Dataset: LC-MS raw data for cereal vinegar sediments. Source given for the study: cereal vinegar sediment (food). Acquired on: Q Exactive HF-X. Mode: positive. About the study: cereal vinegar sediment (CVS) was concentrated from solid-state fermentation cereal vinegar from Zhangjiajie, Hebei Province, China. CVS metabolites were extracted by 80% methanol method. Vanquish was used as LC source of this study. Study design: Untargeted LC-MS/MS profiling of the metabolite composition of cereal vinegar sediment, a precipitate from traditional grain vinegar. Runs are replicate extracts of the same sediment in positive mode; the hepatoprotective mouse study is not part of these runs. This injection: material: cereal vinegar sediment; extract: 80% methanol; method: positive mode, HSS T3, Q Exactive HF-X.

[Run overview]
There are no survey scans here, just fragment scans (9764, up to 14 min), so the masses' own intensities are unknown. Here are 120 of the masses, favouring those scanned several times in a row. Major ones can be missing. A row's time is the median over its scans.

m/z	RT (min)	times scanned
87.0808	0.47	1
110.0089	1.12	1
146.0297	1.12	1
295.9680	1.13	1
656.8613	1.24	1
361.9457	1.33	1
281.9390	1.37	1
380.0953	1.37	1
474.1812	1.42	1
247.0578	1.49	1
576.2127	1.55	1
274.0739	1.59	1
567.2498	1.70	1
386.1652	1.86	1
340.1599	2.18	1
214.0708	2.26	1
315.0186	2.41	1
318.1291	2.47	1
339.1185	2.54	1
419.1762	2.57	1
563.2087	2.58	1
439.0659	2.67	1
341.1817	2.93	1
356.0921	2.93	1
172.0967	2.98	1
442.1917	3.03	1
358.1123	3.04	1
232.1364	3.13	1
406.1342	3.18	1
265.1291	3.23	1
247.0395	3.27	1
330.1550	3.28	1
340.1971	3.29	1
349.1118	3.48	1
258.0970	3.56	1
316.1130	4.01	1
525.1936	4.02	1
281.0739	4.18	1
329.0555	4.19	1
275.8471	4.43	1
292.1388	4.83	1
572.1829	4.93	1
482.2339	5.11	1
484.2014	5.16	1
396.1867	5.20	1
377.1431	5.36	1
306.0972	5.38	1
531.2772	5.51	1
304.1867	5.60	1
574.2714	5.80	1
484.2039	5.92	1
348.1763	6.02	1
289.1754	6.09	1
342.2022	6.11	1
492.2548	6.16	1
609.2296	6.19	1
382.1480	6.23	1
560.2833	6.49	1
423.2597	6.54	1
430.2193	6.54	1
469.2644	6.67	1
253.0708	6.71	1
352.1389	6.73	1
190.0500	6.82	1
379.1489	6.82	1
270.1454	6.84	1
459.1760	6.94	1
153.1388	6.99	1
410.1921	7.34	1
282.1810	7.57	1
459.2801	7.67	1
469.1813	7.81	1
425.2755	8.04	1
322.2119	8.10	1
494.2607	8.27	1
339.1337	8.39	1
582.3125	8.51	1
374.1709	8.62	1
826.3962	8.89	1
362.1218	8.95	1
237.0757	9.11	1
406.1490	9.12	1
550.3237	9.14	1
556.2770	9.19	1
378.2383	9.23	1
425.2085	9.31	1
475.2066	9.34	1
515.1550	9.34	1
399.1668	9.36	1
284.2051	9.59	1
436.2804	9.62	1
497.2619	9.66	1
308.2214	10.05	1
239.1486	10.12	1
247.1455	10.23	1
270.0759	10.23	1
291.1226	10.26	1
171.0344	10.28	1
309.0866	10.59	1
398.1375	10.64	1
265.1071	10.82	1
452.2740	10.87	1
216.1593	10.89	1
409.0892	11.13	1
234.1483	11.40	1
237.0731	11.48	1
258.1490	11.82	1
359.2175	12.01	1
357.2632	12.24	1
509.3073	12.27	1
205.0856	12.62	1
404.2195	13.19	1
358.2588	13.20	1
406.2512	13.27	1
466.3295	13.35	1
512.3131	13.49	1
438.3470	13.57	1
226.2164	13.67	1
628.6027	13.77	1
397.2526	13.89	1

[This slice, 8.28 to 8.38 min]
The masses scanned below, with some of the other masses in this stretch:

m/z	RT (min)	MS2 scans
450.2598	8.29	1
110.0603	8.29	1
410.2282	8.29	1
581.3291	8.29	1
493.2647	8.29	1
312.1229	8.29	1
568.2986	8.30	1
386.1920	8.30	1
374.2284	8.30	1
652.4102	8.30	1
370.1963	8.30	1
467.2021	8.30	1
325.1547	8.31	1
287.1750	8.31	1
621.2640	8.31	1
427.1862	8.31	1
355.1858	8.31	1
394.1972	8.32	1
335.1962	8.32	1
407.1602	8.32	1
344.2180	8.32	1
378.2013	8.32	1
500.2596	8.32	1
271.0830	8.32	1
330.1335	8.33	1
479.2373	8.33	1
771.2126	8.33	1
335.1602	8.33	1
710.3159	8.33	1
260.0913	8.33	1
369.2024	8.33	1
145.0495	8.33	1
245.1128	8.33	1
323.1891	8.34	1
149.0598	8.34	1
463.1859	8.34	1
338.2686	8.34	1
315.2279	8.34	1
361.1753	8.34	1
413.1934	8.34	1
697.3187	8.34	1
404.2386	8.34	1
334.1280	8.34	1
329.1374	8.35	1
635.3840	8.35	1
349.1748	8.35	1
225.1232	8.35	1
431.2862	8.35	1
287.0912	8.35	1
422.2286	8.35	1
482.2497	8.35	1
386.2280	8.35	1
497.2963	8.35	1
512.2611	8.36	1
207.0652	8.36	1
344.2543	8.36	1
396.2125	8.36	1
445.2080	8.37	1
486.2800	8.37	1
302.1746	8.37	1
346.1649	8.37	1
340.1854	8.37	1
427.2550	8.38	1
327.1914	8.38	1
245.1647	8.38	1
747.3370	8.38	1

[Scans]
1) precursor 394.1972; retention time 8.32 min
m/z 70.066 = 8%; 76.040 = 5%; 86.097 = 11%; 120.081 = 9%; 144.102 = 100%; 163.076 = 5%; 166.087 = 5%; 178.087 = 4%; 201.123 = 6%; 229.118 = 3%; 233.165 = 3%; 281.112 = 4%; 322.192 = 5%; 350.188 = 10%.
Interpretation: Likely formula C19H27N3O6 ([M+H]+, ion C19H28N3O6+). (p = 0.95). Likely class: Polypeptides.
Peaks: 166.087 C9H12NO2+ | 163.076 C10H11O2+ | 144.102 C7H14NO2+ | 120.081 C8H10N+ | 86.097 C5H12N+ | 76.040 C2H6NO2+ | 70.066 C4H8N+

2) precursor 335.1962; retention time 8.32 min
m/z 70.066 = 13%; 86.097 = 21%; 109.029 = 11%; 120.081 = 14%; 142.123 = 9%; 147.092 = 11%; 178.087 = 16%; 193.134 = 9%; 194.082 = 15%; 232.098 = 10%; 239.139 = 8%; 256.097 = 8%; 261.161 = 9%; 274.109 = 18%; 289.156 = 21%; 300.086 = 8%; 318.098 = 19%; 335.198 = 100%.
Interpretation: Neutral losses: C2H6O to 289.156. Low-mass fragments fit 147.092 C9H11N2+, 142.123 C8H16NO+, 120.081 C8H10N+, 109.029 C6H5O2+, 86.097 C5H12N+, 70.066 C4H8N+.

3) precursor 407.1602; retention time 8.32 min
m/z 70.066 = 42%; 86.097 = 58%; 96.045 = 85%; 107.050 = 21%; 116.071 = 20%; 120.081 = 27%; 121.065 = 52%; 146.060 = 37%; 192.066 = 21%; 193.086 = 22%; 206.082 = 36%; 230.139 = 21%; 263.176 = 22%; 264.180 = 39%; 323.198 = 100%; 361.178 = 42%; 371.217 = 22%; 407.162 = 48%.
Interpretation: Low-mass fragments fit 121.065 C8H9O+, 120.081 C8H10N+, 116.071 C5H10NO2+, 107.050 C7H7O+, 96.045 C5H6NO+, 86.097 C5H12N+, 70.066 C4H8N+.

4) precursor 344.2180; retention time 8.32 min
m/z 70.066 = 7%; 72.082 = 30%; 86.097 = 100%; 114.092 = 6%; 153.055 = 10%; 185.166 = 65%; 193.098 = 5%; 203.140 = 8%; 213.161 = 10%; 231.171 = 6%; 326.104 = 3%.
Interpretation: Likely formula C16H29N3O5 ([M+H]+, ion C16H30N3O5+). (p = 0.99). Likely class: Carboxylic acids and derivatives.
Peaks: 231.171 C11H23N2O3+ (C5H7NO2 lost) | 213.161 C11H21N2O2+ (C5H9NO3 lost) | 203.140 C9H19N2O3+ (C7H11NO2 lost) | 185.166 C10H21N2O+ (C6H9NO4 lost) | 153.055 C8H9O3+ (C8H21N3O2 lost) | 114.092 C6H12NO+ | 86.097 C5H12N+ | 72.082 C4H10N+ | 70.066 C4H8N+

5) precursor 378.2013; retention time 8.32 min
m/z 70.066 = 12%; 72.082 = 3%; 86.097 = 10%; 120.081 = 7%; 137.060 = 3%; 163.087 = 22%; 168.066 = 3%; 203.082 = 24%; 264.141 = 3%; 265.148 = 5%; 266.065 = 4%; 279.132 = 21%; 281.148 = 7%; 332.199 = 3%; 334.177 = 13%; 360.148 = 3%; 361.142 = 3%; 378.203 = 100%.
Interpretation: Neutral losses: CH2O2 to 332.199. Low-mass fragments fit 168.066 C8H10NO3+, 137.060 C8H9O2+, 120.081 C8H10N+, 86.097 C5H12N+, 72.082 C4H10N+, 70.066 C4H8N+.

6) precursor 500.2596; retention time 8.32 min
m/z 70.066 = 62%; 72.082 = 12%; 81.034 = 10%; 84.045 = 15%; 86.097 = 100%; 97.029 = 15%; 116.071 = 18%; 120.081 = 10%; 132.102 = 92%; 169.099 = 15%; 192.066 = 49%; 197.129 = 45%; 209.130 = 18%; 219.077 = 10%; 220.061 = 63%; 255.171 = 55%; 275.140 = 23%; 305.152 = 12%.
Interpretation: Low-mass fragments fit 132.102 C6H14NO2+, 120.081 C8H10N+, 116.071 C5H10NO2+, 86.097 C5H12N+, 81.034 C5H5O+, 70.066 C4H8N+. Candidate ion formulas, none certain: C23H38N3O9+ 0.12.

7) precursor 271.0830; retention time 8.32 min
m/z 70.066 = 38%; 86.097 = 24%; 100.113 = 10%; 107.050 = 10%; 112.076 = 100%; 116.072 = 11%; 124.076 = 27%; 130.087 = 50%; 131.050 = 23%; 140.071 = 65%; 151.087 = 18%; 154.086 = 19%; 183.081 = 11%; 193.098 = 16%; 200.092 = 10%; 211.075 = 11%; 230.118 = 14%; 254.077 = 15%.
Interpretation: Low-mass fragments fit 151.087 C8H11N2O+, 140.071 C7H10NO2+, 130.087 C6H12NO2+, 124.076 C7H10NO+, 116.072 C5H10NO2+, 112.076 C6H10NO+, 107.050 C7H7O+, 86.097 C5H12N+, 70.066 C4H8N+.

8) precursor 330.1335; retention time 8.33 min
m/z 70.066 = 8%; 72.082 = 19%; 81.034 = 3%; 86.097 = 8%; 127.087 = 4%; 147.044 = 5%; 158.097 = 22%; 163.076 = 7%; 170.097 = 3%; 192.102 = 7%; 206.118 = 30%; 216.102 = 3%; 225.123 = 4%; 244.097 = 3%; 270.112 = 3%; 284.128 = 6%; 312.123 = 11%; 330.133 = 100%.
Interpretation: Best ion formula, uncertain: C18H20NO5+. (p = 0.72).
Peaks: 330.133 precursor | 206.118 C12H16NO2+ (C6H4O3 lost) | 192.102 C11H14NO2+ (C7H6O3 lost) | 170.097 C12H12N+ (C6H8O5 lost) | 163.076 C10H11O2+ (C8H9NO3 lost) | 158.097 C11H12N+ (C7H8O5 lost) | 147.044 C9H7O2+ (C9H13NO3 lost) | 86.097 C5H12N+ | 81.034 C5H5O+ | 72.082 C4H10N+ | 70.066 C4H8N+

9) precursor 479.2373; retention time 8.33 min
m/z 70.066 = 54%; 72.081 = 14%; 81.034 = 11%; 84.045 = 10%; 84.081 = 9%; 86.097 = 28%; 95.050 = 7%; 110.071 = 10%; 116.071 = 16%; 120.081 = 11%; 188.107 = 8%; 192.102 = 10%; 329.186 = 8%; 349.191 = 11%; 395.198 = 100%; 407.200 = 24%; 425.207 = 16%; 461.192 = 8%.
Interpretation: Neutral losses: 3 H2O to 425.207. Low-mass fragments fit 120.081 C8H10N+, 116.071 C5H10NO2+, 110.071 C5H8N3+, 86.097 C5H12N+, 84.081 C5H10N+, 84.045 C4H6NO+, 81.034 C5H5O+, 72.081 C4H10N+, 70.066 C4H8N+.

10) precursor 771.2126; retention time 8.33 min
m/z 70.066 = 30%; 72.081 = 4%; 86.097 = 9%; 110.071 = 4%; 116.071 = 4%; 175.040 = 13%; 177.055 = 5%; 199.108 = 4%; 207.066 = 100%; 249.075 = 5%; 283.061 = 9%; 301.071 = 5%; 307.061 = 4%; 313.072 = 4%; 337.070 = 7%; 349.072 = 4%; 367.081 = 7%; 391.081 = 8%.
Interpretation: Low-mass fragments fit 86.097 C5H12N+, 70.066 C4H8N+.

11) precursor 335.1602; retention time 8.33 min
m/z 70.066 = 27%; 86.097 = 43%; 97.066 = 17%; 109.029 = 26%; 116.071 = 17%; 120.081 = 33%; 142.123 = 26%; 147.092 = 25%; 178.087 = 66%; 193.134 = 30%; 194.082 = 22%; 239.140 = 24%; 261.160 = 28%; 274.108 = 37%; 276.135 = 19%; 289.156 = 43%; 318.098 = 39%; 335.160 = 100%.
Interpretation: Likely formula C17H22N2O5 ([M+H]+, ion C17H23N2O5+). (p = 0.83).
Peaks: 335.160 precursor | 289.156 C16H21N2O3+ (CH2O2 lost) | 274.108 C15H16NO4+ (C2H7NO lost) | 261.160 C15H21N2O2+ (C2H2O3 lost) | 239.140 C12H19N2O3+ (C5H4O2 lost) | 194.082 C10H12NO3+ (C7H11NO2 lost) | 193.134 C11H17N2O+ (C6H6O4 lost) | 178.087 C10H12NO2+ (C7H11NO3 lost) | 147.092 C9H11N2+ (C8H12O5 lost) | 142.123 C8H16NO+ (C9H7NO4 lost) | 120.081 C8H10N+ | 116.071 C5H10NO2+ | 109.029 C6H5O2+ | 97.066 C6H9O+ | 86.097 C5H12N+ | 70.066 C4H8N+

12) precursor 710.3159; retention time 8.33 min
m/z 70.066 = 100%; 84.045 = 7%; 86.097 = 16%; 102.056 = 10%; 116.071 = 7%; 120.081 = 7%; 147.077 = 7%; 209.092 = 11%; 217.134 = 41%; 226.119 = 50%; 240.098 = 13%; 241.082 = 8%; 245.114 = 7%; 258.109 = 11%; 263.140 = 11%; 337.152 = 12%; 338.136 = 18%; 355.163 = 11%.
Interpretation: Low-mass fragments fit 147.077 C5H11N2O3+, 120.081 C8H10N+, 116.071 C5H10NO2+, 102.056 C4H8NO2+, 86.097 C5H12N+, 84.045 C4H6NO+, 70.066 C4H8N+.

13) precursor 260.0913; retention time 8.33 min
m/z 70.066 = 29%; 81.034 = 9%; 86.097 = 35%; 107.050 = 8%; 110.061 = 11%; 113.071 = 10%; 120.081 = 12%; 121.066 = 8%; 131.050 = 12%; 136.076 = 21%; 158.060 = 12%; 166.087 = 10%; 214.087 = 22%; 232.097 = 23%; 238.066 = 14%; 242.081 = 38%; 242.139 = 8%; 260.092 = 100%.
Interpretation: Likely formula C14H13NO4 ([M+H]+, ion C14H14NO4+). (p = 0.71).
Peaks: 260.092 precursor | 214.087 C13H12NO2+ (CH2O2 lost) | 158.060 C10H8NO+ (C4H6O3 lost) | 136.076 C8H10NO+ (C6H4O3 lost) | 131.050 C9H7O+ (C5H7NO3 lost) | 121.066 C8H9O+ (C6H5NO3 lost) | 120.081 C8H10N+ (C6H4O4 lost) | 110.061 C6H8NO+ (C8H6O3 lost) | 107.050 C7H7O+ (C7H7NO3 lost) | 81.034 C5H5O+ (C9H9NO3 lost) | 70.066 C4H8N+ (C10H6O4 lost)

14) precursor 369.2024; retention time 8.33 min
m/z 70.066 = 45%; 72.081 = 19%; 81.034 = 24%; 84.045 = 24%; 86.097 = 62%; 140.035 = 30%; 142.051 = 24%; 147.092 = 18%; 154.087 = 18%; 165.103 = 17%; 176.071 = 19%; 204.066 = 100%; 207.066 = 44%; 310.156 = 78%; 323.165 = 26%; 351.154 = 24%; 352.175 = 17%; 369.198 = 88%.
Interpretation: Likely metal adduct ion. (p = 0.51)

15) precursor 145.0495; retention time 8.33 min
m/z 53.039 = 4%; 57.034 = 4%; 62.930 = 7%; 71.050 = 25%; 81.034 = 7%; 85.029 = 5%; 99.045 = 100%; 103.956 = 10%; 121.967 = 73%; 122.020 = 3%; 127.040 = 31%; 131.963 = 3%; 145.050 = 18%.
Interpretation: Composition C6H9O4+; not identified further. (p = 0.99).
Peaks: 145.050 precursor | 127.040 C6H7O3+ (H2O lost) | 99.045 C5H7O2+ (CH2O2 lost) | 85.029 C4H5O2+ (C2H4O2 lost) | 81.034 C5H5O+ (CH2O2 + H2O lost) | 71.050 C4H7O+ (C2H2O3 lost)

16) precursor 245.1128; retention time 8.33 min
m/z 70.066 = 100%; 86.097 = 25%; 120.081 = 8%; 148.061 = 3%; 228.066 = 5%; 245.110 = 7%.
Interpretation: Likely formula C10H16N2O5 ([M+H]+, ion C10H17N2O5+). (p = 0.96). Likely class: Carboxylic acids and derivatives.
Candidates for C10H16N2O5 [M+H]+, with the chance of each: Prolylglutamic acid, O=C(O)CCC(NC(=O)C1CCCN1)C(=O)O (22%) | something else (78%)
Peaks: 120.081 C8H10N+ (C2H7NO5 lost) | 86.097 C5H12N+ (C5H5NO5 lost) | 70.066 C4H8N+ (C6H9NO5 lost)

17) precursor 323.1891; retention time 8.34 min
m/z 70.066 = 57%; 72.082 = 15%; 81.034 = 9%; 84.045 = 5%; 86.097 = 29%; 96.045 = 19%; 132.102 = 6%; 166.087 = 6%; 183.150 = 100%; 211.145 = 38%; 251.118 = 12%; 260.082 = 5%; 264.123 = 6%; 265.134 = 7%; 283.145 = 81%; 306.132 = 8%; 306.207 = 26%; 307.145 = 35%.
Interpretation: Low-mass fragments fit 96.045 C5H6NO+, 86.097 C5H12N+, 81.034 C5H5O+, 72.082 C4H10N+, 70.066 C4H8N+.

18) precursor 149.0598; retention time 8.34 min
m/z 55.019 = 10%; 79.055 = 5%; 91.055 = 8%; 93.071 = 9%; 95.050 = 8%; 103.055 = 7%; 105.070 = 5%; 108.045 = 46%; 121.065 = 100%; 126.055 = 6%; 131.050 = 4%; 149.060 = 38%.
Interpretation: Composition C9H9O2+; not identified further. (p = 1.00).
Peaks: 149.060 precursor | 121.065 C8H9O+ (CO lost) | 105.070 C8H9+ (CO2 lost) | 103.055 C8H7+ (CH2O2 lost) | 95.050 C6H7O+ (C3H2O lost) | 93.071 C7H9+ (C2O2 lost) | 91.055 C7H7+ (C2H2O2 lost) | 79.055 C6H7+ (C3H2O2 lost) | 55.019 C3H3O+ (C6H6O lost)

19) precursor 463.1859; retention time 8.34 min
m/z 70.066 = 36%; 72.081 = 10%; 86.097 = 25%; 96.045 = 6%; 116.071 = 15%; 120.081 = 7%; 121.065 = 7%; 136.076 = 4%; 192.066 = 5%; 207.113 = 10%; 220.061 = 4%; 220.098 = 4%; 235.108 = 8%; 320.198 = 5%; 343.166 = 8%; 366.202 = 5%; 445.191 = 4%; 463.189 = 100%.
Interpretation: Low-mass fragments fit 136.076 C8H10NO+, 121.065 C8H9O+, 120.081 C8H10N+, 116.071 C5H10NO2+, 96.045 C5H6NO+, 86.097 C5H12N+, 72.081 C4H10N+, 70.066 C4H8N+.

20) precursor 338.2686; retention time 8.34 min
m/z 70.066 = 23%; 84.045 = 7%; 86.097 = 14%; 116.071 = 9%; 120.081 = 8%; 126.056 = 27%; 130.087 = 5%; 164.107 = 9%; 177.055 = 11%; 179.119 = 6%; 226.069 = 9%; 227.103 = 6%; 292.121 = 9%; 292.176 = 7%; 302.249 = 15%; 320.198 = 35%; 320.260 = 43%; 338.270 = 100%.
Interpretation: Composition C20H36NO3+; not identified further. (p = 0.99).
Peaks: 338.270 precursor | 320.260 C20H34NO2+ (H2O lost) | 302.249 C20H32NO+ (2 H2O lost) | 164.107 C10H14NO+ (C10H22O2 lost) | 130.087 C6H12NO2+ | 126.056 C6H8NO2+ | 120.081 C8H10N+ | 116.071 C5H10NO2+ | 86.097 C5H12N+ | 84.045 C4H6NO+ | 70.066 C4H8N+

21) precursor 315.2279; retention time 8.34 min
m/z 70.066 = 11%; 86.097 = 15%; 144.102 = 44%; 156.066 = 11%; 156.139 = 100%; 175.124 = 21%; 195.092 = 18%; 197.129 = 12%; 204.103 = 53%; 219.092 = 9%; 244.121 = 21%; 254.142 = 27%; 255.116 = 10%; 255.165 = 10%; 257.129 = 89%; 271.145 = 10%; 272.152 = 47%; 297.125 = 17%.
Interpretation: Low-mass fragments fit 156.139 C9H18NO+, 156.066 C7H10NO3+, 144.102 C7H14NO2+, 86.097 C5H12N+, 70.066 C4H8N+.

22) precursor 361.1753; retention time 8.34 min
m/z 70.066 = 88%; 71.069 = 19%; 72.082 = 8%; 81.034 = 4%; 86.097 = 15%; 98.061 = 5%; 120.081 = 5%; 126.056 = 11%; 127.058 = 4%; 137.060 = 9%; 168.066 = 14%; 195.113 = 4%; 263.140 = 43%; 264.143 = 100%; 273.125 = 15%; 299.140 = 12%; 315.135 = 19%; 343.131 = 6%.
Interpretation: Neutral losses: C2H6O to 315.135. Low-mass fragments fit 168.066 C8H10NO3+, 126.056 C6H8NO2+, 86.097 C5H12N+, 72.082 C4H10N+, 70.066 C4H8N+.

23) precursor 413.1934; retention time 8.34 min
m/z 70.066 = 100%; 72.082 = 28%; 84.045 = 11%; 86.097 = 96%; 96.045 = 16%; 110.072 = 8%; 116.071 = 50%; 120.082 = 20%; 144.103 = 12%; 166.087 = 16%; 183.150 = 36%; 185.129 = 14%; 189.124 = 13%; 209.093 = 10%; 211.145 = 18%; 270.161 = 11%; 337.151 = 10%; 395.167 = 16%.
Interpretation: Low-mass fragments fit 166.087 C9H12NO2+, 144.103 C7H14NO2+, 120.082 C8H10N+, 116.071 C5H10NO2+, 110.072 C5H8N3+, 96.045 C5H6NO+, 86.097 C5H12N+, 84.045 C4H6NO+, 70.066 C4H8N+. Candidate ion formulas, none certain: C20H25N6O4+ 0.10.

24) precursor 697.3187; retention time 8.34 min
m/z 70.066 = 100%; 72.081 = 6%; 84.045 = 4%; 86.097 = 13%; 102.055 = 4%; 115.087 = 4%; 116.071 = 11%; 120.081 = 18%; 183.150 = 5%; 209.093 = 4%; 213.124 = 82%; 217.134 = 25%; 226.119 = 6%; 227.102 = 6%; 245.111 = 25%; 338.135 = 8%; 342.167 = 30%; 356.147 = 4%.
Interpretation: Best ion formula, uncertain: C34H45N6O10+. (p = 0.56).
Peaks: 356.147 C15H22N3O7+ | 342.167 C15H24N3O6+ | 245.111 C5H17N4O7+ | 226.119 C10H16N3O3+ | 217.134 C13H17N2O+ | 213.124 C10H17N2O3+ | 183.150 C10H19N2O+ | 120.081 C8H10N+ | 116.071 C5H10NO2+ | 86.097 C5H12N+ | 72.081 C4H10N+ | 70.066 C4H8N+

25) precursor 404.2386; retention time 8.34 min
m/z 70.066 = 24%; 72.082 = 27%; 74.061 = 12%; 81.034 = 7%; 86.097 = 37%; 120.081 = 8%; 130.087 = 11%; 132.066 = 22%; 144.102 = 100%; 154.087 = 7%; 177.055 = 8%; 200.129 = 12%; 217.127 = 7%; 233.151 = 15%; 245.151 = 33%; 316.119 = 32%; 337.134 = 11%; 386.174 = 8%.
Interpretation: Likely formula C18H33N3O7 ([M+H]+, ion C18H34N3O7+). (p = 0.84).
Peaks: 245.151 C11H21N2O4+ (C7H13NO3 lost) | 233.151 C10H21N2O4+ (C8H13NO3 lost) | 200.129 C10H18NO3+ | 177.055 C10H9O3+ | 154.087 C8H12NO2+ | 144.102 C7H14NO2+ | 132.066 C5H10NO3+ | 130.087 C6H12NO2+ | 120.081 C8H10N+ | 86.097 C5H12N+ | 81.034 C5H5O+ | 74.061 C3H8NO+ | 72.082 C4H10N+ | 70.066 C4H8N+

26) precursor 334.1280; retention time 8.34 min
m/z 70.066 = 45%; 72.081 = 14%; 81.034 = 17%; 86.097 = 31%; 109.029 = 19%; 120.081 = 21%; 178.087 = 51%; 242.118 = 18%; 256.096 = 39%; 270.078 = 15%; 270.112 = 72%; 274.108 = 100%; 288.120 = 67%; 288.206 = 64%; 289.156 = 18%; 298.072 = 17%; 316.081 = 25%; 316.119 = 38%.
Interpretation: Neutral losses: H2O to 316.119, C2H4O2 to 274.108, CH2O2 + H2O to 270.112. Low-mass fragments fit 120.081 C8H10N+, 109.029 C6H5O2+, 86.097 C5H12N+, 81.034 C5H5O+, 72.081 C4H10N+, 70.066 C4H8N+.

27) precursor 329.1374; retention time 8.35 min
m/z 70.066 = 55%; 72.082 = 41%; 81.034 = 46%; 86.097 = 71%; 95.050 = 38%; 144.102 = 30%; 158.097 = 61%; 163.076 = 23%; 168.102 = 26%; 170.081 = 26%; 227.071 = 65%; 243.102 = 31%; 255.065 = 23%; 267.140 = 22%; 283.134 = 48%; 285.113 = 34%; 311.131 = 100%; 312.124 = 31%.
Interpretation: Neutral losses: CH2O2 to 283.134. Low-mass fragments fit 158.097 C11H12N+, 95.050 C6H7O+, 86.097 C5H12N+, 81.034 C5H5O+, 72.082 C4H10N+.

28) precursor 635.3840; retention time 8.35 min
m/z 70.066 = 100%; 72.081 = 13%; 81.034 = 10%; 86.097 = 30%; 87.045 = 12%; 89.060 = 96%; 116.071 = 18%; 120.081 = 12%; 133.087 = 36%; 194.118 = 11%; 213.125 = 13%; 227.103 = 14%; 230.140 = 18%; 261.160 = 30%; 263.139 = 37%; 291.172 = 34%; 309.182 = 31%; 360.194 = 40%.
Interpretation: Low-mass fragments fit 133.087 C6H13O3+, 120.081 C8H10N+, 116.071 C5H10NO2+, 89.060 C4H9O2+, 87.045 C4H7O2+, 86.097 C5H12N+, 81.034 C5H5O+, 72.081 C4H10N+, 70.066 C4H8N+.

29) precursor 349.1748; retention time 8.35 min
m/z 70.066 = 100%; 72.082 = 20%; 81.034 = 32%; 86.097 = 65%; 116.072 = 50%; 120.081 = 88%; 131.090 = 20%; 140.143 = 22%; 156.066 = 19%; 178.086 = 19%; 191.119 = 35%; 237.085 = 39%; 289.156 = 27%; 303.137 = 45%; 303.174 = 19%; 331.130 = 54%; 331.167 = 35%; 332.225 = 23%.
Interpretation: Neutral losses: C2H4O2 to 289.156. Candidate ion formulas, none certain: C18H25N2O5+ 0.68. If right, neutral C18H24N2O5, [M+H]+. Assuming C18H25N2O5+: peaks explained: 331.167 C18H23N2O4+, 289.156 C16H21N2O3+, 191.119 C11H15N2O+, 178.086 C10H12NO2+, 156.066 C7H10NO3+, 140.143 C9H18N+, 120.081 C8H10N+, 116.072 C5H10NO2+, 86.097 C5H12N+, 81.034 C5H5O+, 72.082 C4H10N+, 70.066 C4H8N+.

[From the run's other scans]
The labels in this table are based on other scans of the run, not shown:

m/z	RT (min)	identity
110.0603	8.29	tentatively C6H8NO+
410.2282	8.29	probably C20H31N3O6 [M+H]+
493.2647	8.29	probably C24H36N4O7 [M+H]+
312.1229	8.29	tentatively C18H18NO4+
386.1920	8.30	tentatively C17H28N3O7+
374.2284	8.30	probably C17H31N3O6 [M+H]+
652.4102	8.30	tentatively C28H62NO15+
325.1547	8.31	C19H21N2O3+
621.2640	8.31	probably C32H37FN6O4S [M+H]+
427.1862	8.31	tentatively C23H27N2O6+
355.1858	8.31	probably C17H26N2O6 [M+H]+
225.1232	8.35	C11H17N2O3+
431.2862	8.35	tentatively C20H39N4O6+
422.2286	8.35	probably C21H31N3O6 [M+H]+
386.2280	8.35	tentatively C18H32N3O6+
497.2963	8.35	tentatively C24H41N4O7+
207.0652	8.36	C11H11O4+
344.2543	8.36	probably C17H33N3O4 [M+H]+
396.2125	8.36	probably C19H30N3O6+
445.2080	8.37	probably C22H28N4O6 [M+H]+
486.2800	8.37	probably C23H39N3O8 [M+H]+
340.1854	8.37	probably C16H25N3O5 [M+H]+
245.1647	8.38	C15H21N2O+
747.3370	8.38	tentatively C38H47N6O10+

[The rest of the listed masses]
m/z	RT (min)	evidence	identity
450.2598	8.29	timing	probably [M+H-2H2O]+ of the molecule that gives 486.2800 (C23H39N3O8)
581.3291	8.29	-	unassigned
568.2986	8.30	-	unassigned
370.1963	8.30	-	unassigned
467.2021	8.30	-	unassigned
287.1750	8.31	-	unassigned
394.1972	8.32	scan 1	probably C19H27N3O6 [M+H]+
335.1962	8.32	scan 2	unassigned
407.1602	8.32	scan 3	unassigned
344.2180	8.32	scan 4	probably C16H29N3O5 [M+H]+
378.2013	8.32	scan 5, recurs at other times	unassigned (perhaps background, or a peak's tail)
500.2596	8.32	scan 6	unassigned
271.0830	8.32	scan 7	unassigned
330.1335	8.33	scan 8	tentatively C18H20NO5+
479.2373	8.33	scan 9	unassigned
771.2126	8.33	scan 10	unassigned
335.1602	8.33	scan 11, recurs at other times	probably C17H22N2O5 [M+H]+ (perhaps background, or a peak's tail)
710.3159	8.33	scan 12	unassigned
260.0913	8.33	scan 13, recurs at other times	probably C14H13NO4 [M+H]+ (perhaps background, or a peak's tail)
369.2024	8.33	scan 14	probably a metal adduct ion
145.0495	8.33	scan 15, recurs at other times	C6H9O4+ (perhaps background, or a peak's tail)
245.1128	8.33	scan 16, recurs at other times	probably C10H16N2O5 [M+H]+ (perhaps background, or a peak's tail)
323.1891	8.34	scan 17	unassigned
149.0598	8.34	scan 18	C9H9O2+
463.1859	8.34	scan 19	unassigned
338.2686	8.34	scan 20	C20H36NO3+
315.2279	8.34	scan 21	unassigned
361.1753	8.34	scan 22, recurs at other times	unassigned (perhaps background, or a peak's tail)
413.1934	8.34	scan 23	unassigned
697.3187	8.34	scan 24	tentatively C34H45N6O10+
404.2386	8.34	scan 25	probably C18H33N3O7 [M+H]+
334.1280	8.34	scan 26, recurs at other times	unassigned (perhaps background, or a peak's tail)
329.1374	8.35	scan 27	unassigned
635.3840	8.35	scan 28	unassigned
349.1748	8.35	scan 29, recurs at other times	unassigned (perhaps background, or a peak's tail)
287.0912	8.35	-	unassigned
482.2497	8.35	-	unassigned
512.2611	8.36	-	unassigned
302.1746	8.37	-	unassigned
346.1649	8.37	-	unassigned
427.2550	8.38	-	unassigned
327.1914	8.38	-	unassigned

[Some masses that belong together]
- At 8.37 min, 2 masses probably come from one molecule, C23H39N3O8: 486.2800 [M+H]+ and 450.2598 [M+H-2H2O]+.